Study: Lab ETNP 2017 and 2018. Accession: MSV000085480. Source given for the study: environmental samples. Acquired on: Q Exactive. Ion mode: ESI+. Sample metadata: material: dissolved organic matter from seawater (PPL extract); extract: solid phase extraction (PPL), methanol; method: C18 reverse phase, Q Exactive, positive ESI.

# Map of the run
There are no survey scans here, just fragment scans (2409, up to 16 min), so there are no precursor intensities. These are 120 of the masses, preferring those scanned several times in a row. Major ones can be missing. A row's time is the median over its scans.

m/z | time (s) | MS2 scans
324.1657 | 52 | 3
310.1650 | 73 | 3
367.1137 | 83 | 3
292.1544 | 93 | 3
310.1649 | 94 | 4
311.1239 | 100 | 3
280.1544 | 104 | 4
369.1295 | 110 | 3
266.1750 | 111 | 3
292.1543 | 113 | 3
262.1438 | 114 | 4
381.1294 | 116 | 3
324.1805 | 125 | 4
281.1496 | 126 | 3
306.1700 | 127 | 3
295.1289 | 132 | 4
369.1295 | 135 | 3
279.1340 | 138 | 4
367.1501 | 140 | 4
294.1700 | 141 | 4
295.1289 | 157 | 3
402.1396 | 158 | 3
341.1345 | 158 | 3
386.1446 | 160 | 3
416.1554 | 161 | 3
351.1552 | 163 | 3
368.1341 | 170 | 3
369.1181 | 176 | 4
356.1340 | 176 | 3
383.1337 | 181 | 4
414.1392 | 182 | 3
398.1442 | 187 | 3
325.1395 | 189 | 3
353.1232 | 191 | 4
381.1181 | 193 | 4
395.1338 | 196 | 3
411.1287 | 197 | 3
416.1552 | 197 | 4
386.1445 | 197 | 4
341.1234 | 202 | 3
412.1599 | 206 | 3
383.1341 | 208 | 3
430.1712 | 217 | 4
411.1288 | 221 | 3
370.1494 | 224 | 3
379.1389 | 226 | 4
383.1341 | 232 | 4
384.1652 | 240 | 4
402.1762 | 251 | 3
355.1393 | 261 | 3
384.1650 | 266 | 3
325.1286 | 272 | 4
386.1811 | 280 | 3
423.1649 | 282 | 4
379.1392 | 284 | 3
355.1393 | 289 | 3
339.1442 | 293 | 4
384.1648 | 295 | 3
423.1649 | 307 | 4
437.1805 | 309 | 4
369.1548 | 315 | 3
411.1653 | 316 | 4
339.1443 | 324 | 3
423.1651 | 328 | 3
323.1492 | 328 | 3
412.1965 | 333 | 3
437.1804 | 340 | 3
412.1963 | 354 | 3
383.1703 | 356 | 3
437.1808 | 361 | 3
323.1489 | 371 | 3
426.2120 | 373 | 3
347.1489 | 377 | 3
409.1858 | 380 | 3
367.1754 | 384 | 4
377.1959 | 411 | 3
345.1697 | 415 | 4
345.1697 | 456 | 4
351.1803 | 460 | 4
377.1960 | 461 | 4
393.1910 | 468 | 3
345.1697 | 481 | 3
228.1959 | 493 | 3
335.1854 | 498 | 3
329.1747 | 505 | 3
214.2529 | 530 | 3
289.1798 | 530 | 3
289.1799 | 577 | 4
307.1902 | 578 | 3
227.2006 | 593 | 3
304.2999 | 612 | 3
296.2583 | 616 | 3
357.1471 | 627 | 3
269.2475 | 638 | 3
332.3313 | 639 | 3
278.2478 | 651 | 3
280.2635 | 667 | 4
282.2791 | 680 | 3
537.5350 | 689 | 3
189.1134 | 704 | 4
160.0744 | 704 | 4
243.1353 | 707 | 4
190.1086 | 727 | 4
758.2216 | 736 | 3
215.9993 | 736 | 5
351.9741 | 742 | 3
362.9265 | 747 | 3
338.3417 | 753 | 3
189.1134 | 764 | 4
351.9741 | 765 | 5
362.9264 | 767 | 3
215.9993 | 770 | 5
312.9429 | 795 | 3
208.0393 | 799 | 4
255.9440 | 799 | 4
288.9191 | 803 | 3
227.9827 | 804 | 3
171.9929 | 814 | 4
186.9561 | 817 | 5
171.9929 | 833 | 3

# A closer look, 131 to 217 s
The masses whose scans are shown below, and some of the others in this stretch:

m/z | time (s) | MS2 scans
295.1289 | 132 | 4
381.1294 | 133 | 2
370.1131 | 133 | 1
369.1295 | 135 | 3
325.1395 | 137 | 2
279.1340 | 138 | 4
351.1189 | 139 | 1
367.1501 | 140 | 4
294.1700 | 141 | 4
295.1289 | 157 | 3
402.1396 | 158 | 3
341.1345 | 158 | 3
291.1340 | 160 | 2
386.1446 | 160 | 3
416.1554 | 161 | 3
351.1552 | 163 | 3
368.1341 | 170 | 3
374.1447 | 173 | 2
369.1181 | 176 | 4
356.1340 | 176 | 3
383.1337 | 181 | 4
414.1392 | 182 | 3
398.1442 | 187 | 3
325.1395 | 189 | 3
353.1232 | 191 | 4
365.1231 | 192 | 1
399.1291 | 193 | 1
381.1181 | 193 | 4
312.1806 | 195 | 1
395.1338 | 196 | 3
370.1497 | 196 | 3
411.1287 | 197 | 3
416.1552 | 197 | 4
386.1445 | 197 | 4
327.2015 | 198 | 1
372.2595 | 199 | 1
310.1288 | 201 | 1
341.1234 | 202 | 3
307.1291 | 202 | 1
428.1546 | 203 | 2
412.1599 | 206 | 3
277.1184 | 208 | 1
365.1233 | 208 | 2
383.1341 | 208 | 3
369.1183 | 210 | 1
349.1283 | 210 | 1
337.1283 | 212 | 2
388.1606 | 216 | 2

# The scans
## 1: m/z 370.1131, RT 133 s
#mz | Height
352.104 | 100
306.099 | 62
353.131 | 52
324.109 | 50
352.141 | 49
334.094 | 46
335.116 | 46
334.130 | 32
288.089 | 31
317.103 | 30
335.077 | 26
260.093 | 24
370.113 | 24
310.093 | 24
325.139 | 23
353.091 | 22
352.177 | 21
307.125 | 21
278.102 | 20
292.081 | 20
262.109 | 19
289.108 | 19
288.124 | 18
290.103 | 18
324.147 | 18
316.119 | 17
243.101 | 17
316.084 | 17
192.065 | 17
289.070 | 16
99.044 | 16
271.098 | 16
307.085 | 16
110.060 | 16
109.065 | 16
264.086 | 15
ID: C16H20NO9+; most likely C16H19NO9 as [M+H]+. No structure assigned.

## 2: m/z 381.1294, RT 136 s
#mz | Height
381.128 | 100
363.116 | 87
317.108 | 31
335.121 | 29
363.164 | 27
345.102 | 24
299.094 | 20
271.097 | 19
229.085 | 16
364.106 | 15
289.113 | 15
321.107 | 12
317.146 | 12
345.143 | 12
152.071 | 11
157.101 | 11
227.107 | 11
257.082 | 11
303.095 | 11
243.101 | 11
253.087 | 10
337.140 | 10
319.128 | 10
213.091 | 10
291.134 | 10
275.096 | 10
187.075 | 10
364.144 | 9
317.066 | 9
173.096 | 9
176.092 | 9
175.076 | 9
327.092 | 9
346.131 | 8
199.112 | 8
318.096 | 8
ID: Tentative composition C17H21N2O8+. A better scan would help confirm this.

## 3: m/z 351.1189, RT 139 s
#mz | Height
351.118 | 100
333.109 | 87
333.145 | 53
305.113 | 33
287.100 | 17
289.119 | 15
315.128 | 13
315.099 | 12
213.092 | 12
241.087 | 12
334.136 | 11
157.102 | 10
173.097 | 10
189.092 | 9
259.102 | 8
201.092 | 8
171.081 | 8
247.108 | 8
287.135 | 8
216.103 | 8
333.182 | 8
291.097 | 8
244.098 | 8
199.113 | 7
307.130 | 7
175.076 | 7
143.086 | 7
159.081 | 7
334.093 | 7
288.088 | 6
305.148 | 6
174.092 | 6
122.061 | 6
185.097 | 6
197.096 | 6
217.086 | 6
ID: Tentative composition C16H19N2O7+. Another ion of the same compound would help confirm this.
Peaks: 351.118 C16H19N2O7+ (precursor); 334.093 C16H16NO7+ (loss of NH3); 333.109 C16H17N2O6+ (loss of H2O); 307.130 C15H19N2O5+ (loss of CO2); 305.113 C15H17N2O5+ (loss of CH2O2); 291.097 C14H15N2O5+ (loss of C2H4O2); 289.119 C15H17N2O4+ (loss of CH2O3); 288.088 C15H14NO5+ (loss of CH5NO2); 287.100 C12H17NO7+•; 247.108 C13H15N2O3+ (loss of C3H4O4); 241.087 C15H13O3+ (loss of CH6N2O4); 217.086 C13H13O3+ (loss of C3H6N2O4); 216.103 C13H14NO2+ (loss of C3H5NO5); 213.092 C14H13O2+ (loss of C2H6N2O5); 201.092 C13H13O2+ (loss of C3H6N2O5); 197.096 C14H13O+ (loss of C2H6N2O6); 185.097 C13H13O+ (loss of C3H6N2O6); 175.076 C11H11O2+ (loss of C5H8N2O5); 174.092 C11H12NO+ (loss of C5H7NO6); 173.097 C12H13O+ (loss of C4H6N2O6); 171.081 C12H11O+ (loss of C4H8N2O6); 159.081 C11H11O+ (loss of C5H8N2O6); 157.102 C12H13+ (loss of C4H6N2O7); 143.086 C11H11+; 122.061 C7H8NO+

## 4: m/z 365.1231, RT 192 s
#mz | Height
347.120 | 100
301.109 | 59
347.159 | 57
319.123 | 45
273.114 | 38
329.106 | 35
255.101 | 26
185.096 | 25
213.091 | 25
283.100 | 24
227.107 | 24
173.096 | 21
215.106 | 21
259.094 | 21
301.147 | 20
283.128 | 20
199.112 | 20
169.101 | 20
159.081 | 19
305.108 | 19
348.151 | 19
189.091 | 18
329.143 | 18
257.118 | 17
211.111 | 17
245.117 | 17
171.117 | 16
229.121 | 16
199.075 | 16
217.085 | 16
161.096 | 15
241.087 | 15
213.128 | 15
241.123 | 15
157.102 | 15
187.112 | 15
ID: Neutral losses: C6H8O6 to 189.091. By mass alone: 171.117 C13H15+, 169.101 C13H13+, 157.102 C12H13+.

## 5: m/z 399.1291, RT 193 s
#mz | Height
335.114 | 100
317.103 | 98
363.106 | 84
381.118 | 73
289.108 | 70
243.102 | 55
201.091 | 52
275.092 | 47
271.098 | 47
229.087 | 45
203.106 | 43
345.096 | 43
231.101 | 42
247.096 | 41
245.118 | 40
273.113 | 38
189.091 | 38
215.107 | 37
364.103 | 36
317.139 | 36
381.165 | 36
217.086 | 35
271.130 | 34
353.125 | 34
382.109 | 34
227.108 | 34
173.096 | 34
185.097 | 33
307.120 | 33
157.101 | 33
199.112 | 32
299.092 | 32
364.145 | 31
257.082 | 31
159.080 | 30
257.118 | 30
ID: Likely calcium adduct ion: CaC15H28O8Na+.

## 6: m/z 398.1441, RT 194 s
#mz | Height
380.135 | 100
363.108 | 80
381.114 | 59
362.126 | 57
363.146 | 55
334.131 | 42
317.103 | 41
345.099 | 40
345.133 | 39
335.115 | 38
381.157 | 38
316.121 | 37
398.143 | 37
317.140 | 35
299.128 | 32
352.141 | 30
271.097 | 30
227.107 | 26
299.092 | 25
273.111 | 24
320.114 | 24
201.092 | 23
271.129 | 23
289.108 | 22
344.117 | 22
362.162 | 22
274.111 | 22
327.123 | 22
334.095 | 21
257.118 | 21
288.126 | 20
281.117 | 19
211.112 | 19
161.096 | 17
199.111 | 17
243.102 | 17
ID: Tentative composition C18H24NO9+. Another ion of the same compound would help confirm this.

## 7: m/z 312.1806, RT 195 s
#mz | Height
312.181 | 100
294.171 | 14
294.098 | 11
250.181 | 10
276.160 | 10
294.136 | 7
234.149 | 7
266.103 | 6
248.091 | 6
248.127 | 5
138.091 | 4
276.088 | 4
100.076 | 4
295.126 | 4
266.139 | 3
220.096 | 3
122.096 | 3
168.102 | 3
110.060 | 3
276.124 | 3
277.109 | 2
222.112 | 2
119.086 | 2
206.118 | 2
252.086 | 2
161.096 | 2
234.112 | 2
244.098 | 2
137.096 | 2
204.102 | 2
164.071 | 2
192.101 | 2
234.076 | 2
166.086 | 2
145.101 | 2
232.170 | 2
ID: Tentative composition C16H26NO5+.
Peaks: 312.181 C16H26NO5+ (precursor); 294.171 C16H24NO4+ (loss of H2O); 276.160 C16H22NO3+ (loss of 2 H2O); 266.139 C14H20NO4+ (loss of C2H6O); 250.181 C15H24NO2+ (loss of CH2O3); 234.149 C14H20NO2+ (loss of C2H6O3); 234.112 C13H16NO3+; 232.170 C15H22NO+ (loss of CH4O4); 222.112 C12H16NO3+ (loss of C4H10O2); 206.118 C12H16NO2+ (loss of C4H10O3); 192.101 C11H14NO2+ (loss of C5H12O3); 168.102 C9H14NO2+ (loss of C7H12O3); 166.086 C9H12NO2+ (loss of C7H14O3); 164.071 C9H10NO2+ (loss of C7H16O3); 161.096 C11H13O+ (loss of C5H13NO4); 145.101 C11H13+ (loss of C5H13NO5); 138.091 C8H12NO+ (loss of C8H14O4); 137.096 C9H13O+ (loss of C7H13NO4); 122.096 C8H12N+ (loss of C8H14O5); 119.086 C9H11+ (loss of C7H15NO5); 110.060 C6H8NO+; 100.076 C5H10NO+

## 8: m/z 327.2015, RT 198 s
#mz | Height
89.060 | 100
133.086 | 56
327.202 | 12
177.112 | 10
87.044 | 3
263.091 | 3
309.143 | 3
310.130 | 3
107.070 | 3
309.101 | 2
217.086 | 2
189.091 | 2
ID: [M+H]+ of C14H30O8; probably heptaethylene glycol, OCCOCCOCCOCCOCCOCCOCCO or a near isomer.
Peaks: 327.202 C14H31O8+ (precursor); 177.112 C8H17O4+ (loss of C6H14O4); 133.086 C6H13O3+ (loss of C8H18O5); 89.060 C4H9O2+
Chance of each structure for C14H30O8 [M+H]+: heptaethylene glycol, OCCOCCOCCOCCOCCOCCOCCO 0.14; not listed 0.86

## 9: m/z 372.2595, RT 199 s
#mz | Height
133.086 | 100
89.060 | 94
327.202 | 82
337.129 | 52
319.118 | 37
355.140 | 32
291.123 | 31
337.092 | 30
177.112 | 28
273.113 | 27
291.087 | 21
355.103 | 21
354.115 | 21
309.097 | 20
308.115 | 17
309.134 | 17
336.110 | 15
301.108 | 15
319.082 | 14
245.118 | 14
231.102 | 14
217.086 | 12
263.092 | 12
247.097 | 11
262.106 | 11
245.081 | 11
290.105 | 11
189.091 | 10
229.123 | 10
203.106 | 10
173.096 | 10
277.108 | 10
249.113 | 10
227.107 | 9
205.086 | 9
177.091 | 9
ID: Tentative composition C16H38NO8+. A better scan would help confirm this. Much of the strong signal is not assigned to this ion.

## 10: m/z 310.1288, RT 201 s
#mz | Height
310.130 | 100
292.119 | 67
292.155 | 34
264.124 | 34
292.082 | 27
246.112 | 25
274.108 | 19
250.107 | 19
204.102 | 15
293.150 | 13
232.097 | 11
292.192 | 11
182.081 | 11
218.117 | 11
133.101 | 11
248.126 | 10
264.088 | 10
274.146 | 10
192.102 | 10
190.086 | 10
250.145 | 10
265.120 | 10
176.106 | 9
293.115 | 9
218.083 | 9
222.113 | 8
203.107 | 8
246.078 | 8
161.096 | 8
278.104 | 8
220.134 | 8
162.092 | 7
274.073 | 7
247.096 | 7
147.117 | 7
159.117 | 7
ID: C15H20NO6+; most likely C15H19NO6 as [M+H]+. No structure assigned.
Peaks: 310.130 C15H20NO6+ (precursor); 274.108 C15H16NO4+ (loss of 2 H2O); 264.124 C14H18NO4+ (loss of CH2O2); 250.107 C13H16NO4+ (loss of C2H4O2); 247.096 C14H15O4+ (loss of CH5NO2); 246.112 C14H16NO3+ (loss of CH2O2 + H2O); 232.097 C13H14NO3+ (loss of C2H6O3); 222.113 C12H16NO3+ (loss of C3H4O3); 220.134 C13H18NO2+ (loss of C2H2O4); 218.117 C13H16NO2+ (loss of C2H4O4); 204.102 C12H14NO2+ (loss of C3H6O4); 203.107 C13H15O2+ (loss of C2H5NO4); 192.102 C11H14NO2+ (loss of C4H6O4); 190.086 C11H12NO2+ (loss of C4H8O4); 182.081 C9H12NO3+ (loss of C6H8O3); 176.106 C11H14NO+ (loss of C4H6O5); 162.092 C10H12NO+ (loss of C5H8O5); 161.096 C11H13O+ (loss of C4H7NO5); 159.117 C12H15+ (loss of C3H5NO6); 147.117 C11H15+ (loss of C4H5NO6); 133.101 C10H13+ (loss of C5H7NO6)

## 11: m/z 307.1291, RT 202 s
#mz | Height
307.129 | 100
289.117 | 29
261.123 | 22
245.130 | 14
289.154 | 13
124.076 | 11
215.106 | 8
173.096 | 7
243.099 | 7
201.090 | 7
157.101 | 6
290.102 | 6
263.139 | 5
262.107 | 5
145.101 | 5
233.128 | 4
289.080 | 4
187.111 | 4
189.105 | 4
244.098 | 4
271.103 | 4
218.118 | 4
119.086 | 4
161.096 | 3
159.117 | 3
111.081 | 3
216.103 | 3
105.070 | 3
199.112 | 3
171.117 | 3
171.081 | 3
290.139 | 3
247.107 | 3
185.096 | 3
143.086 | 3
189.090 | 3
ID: C15H19N2O5+; most likely C15H18N2O5 as [M+H]+. No structure assigned.
Peaks: 307.129 C15H19N2O5+ (precursor); 290.102 C15H16NO5+ (loss of NH3); 289.117 C15H17N2O4+ (loss of H2O); 263.139 C14H19N2O3+ (loss of CO2); 262.107 C14H16NO4+ (loss of CH3NO); 261.123 C14H17N2O3+ (loss of CH2O2); 247.107 C13H15N2O3+ (loss of C2H4O2); 233.128 C13H17N2O2+ (loss of C2H2O3); 218.118 C13H16NO2+ (loss of C2H3NO3); 216.103 C13H14NO2+ (loss of C2H5NO3); 201.090 C13H13O2+ (loss of C2H6N2O3); 199.112 C14H15O+ (loss of CH4N2O4); 189.090 C12H13O2+ (loss of C3H6N2O3); 187.111 C13H15O+ (loss of C2H4N2O4); 185.096 C13H13O+ (loss of C2H6N2O4); 173.096 C12H13O+ (loss of C3H6N2O4); 171.117 C13H15+ (loss of C2H4N2O5); 171.081 C12H11O+ (loss of C3H8N2O4); 161.096 C11H13O+ (loss of C4H6N2O4); 159.117 C12H15+ (loss of C3H4N2O5); 157.101 C12H13+ (loss of C3H6N2O5); 145.101 C11H13+ (loss of C4H6N2O5); 143.086 C11H11+ (loss of C4H8N2O5); 124.076 C7H10NO+ (loss of C8H9NO4); 119.086 C9H11+ (loss of C6H8N2O5); 111.081 C7H11O+ (loss of C8H8N2O4); 105.070 C8H9+
Chance of each structure for C15H18N2O5 [M+H]+: COc1ccc(CCN2C(=O)NC(CCC(=O)O)C2=O)cc1 0.20; not listed 0.80

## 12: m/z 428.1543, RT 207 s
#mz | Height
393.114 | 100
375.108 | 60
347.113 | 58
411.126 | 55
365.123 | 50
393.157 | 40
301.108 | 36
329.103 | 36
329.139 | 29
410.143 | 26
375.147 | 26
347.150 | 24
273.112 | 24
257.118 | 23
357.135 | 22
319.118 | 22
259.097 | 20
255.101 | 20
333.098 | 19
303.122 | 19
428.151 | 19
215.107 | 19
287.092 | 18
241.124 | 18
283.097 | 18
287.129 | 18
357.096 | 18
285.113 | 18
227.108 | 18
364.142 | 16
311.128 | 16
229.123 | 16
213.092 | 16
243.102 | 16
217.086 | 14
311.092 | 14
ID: C19H26NO10+; most likely C19H22O10 as [M+NH4]+. No structure assigned.
Peaks: 428.151 C19H26NO10+ (precursor); 375.108 C19H19O8+ (loss of 2 H2O + NH3); 365.123 C18H21O8+ (loss of CH5NO2); 357.096 C19H17O7+; 347.113 C18H19O7+; 333.098 C17H17O7+; 329.103 C18H17O6+; 319.118 C17H19O6+ (loss of C2H7NO4); 311.092 C18H15O5+; 303.122 C17H19O5+ (loss of C2H7NO5); 301.108 C17H17O5+; 287.129 C17H19O4+ (loss of C2H7NO6); 287.092 C16H15O5+; 283.097 C17H15O4+; 273.112 C16H17O4+ (loss of C3H9NO6); 259.097 C15H15O4+ (loss of C4H11NO6); 257.118 C16H17O3+ (loss of C3H9NO7); 255.101 C16H15O3+; 243.102 C15H15O3+ (loss of C4H11NO7); 229.123 C15H17O2+ (loss of C4H9NO8); 217.086 C13H13O3+; 215.107 C14H15O2+; 213.092 C14H13O2+

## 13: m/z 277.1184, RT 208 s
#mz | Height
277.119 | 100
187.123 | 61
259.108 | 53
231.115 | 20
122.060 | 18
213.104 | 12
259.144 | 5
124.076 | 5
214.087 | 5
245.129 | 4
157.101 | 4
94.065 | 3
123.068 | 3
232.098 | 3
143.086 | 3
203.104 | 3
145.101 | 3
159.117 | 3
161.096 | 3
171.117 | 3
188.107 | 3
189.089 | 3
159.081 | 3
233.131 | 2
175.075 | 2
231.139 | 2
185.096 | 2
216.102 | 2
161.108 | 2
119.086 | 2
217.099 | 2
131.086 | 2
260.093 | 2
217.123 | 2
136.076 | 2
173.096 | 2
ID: C14H17N2O4+; most likely C14H16N2O4 as [M+H]+. No structure assigned.
Peaks: 277.119 C14H17N2O4+ (precursor); 259.108 C14H15N2O3+ (loss of H2O); 232.098 C13H14NO3+ (loss of CH3NO); 214.087 C13H12NO2+ (loss of CH5NO2); 188.107 C12H14NO+ (loss of C2H3NO3); 187.123 C12H15N2+ (loss of C2H2O4); 171.117 C13H15+ (loss of CH2N2O4); 161.096 C11H13O+ (loss of C3H4N2O3); 159.117 C12H15+ (loss of C2H2N2O4); 159.081 C11H11O+ (loss of C3H6N2O3); 157.101 C12H13+ (loss of C2H4N2O4); 145.101 C11H13+ (loss of C3H4N2O4); 143.086 C11H11+ (loss of C3H6N2O4); 124.076 C7H10NO+ (loss of C7H7NO3); 122.060 C7H8NO+ (loss of C7H9NO3); 94.065 C6H8N+ (loss of C8H9NO4)

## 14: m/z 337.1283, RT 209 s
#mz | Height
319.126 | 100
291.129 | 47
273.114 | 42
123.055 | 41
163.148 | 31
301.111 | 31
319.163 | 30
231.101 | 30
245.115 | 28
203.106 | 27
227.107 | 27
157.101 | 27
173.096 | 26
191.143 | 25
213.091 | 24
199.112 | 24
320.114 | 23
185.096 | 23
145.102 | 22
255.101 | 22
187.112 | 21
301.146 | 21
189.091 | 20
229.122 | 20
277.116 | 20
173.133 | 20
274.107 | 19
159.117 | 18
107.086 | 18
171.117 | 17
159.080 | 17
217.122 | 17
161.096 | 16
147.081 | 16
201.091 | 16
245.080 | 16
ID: Likely calcium adduct ion: CaC12H24N3O4Na+.

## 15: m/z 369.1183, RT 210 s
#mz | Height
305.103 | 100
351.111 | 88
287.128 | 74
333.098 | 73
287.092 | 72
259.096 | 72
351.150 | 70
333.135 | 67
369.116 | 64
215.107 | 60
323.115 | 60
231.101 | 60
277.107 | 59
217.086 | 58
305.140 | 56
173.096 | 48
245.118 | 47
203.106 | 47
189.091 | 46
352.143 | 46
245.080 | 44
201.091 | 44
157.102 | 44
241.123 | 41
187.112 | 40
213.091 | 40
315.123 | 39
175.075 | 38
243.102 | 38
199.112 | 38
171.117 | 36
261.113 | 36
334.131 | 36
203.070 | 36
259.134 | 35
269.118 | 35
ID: Tentative composition C17H21O9+.
Peaks: 369.116 C17H21O9+ (precursor); 333.098 C17H17O7+ (loss of 2 H2O); 287.092 C16H15O5+; 277.107 C15H17O5+ (loss of C2H4O4); 261.113 C15H17O4+ (loss of C2H4O5); 259.096 C15H15O4+ (loss of C2H6O5); 245.118 C15H17O3+ (loss of C2H4O6); 245.080 C14H13O4+ (loss of C3H8O5); 243.102 C15H15O3+ (loss of C2H6O6); 231.101 C14H15O3+ (loss of C3H6O6); 217.086 C13H13O3+ (loss of C4H8O6); 215.107 C14H15O2+ (loss of C3H6O7); 213.091 C14H13O2+ (loss of C3H8O7); 203.106 C13H15O2+ (loss of C4H6O7); 203.070 C12H11O3+ (loss of C5H10O6); 201.091 C13H13O2+ (loss of C4H8O7); 199.112 C14H15O+ (loss of C3H6O8); 189.091 C12H13O2+ (loss of C5H8O7); 187.112 C13H15O+ (loss of C4H6O8); 175.075 C11H11O2+ (loss of C6H10O7); 173.096 C12H13O+ (loss of C5H8O8); 171.117 C13H15+ (loss of C4H6O9); 157.102 C12H13+

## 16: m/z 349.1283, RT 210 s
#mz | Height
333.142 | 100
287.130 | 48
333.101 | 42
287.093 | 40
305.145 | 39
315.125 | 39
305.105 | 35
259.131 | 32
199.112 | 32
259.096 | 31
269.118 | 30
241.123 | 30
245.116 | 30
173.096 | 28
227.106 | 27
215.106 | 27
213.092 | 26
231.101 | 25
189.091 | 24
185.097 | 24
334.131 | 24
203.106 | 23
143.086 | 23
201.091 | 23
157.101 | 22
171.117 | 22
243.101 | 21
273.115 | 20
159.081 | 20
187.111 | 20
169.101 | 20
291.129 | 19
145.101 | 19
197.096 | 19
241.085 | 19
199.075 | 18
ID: C18H21O7+; most likely C18H20O7 as [M+H]+. No structure assigned.
Peaks: 269.118 C17H17O3+ (loss of CH4O4); 259.096 C15H15O4+ (loss of C3H6O3); 243.101 C15H15O3+ (loss of C3H6O4); 241.123 C16H17O2+ (loss of C2H4O5); 227.106 C15H15O2+ (loss of C3H6O5); 215.106 C14H15O2+ (loss of C4H6O5); 213.092 C14H13O2+ (loss of C4H8O5); 203.106 C13H15O2+ (loss of C5H6O5); 201.091 C13H13O2+ (loss of C5H8O5); 199.112 C14H15O+ (loss of C4H6O6); 199.075 C13H11O2+ (loss of C5H10O5); 197.096 C14H13O+ (loss of C4H8O6); 189.091 C12H13O2+ (loss of C6H8O5); 187.111 C13H15O+ (loss of C5H6O6); 185.097 C13H13O+ (loss of C5H8O6); 173.096 C12H13O+ (loss of C6H8O6); 171.117 C13H15+ (loss of C5H6O7); 169.101 C13H13+ (loss of C5H8O7); 159.081 C11H11O+ (loss of C7H10O6); 157.101 C12H13+ (loss of C6H8O7); 145.101 C11H13+; 143.086 C11H11+

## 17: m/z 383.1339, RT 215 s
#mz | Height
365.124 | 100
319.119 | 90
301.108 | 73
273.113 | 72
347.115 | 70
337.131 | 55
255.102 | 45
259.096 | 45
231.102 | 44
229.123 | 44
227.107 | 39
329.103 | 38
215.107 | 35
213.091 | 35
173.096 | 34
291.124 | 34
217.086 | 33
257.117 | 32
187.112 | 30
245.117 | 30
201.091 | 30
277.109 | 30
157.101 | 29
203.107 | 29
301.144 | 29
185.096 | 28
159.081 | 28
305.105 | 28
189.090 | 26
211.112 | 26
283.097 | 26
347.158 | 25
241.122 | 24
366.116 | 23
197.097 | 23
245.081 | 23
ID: Neutral losses: H2O to 365.124, HCl to 347.158, 3 H2O to 329.103, CH2O2 + H2O to 319.119. By mass alone: 157.101 C12H13+.

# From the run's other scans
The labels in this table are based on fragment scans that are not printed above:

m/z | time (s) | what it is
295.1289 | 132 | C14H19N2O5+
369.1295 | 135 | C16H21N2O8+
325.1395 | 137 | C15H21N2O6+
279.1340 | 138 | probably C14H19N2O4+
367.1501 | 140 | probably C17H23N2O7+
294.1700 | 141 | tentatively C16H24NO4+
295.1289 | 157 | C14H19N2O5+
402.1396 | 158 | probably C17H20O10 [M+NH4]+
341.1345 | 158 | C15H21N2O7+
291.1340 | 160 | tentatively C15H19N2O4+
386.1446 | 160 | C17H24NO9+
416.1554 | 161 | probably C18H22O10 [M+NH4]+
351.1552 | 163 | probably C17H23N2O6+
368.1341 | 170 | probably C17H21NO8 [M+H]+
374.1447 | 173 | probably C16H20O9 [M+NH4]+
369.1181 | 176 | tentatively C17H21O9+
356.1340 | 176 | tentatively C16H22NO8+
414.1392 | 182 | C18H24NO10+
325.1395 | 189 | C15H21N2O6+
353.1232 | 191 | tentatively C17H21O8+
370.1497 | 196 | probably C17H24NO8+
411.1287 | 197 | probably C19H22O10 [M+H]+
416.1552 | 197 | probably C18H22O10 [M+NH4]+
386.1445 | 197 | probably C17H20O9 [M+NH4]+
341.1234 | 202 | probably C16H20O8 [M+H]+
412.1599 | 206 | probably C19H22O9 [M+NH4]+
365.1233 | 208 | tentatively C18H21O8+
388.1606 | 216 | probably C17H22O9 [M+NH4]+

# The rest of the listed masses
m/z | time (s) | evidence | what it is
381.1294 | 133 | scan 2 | tentatively C17H21N2O8+
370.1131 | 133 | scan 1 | probably C16H19NO9 [M+H]+
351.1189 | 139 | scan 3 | tentatively C16H19N2O7+
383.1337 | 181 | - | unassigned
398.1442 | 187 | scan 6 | tentatively C18H24NO9+
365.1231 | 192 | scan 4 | unassigned
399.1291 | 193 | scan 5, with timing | probably [M+H]+ of the molecule that gives 416.1552 (C18H22O10)
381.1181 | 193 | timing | probably [M+H-H2O]+ of the molecule that gives 416.1552 (C18H22O10)
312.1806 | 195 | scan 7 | tentatively C16H26NO5+
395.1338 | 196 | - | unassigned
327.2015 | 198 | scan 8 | likely heptaethylene glycol or an isomer, C14H30O8 [M+H]+, usually a lab contaminant
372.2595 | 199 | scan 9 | tentatively C16H38NO8+ (the spectrum may be mixed)
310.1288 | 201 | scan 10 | probably C15H19NO6 [M+H]+
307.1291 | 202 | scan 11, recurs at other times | probably C15H18N2O5 [M+H]+ (perhaps background, or a peak's tail)
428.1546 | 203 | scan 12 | probably C19H22O10 [M+NH4]+
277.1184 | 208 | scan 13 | probably C14H16N2O4 [M+H]+
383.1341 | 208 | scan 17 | unassigned
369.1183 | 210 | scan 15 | tentatively C17H21O9+
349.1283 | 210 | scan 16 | probably C18H20O7 [M+H]+
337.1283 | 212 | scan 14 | probably a calcium adduct ion

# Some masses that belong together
- At 197 s, 3 masses probably come from one molecule, C18H22O10: 416.1552 [M+NH4]+, 399.1291 [M+H]+ and 381.1181 [M+H-H2O]+.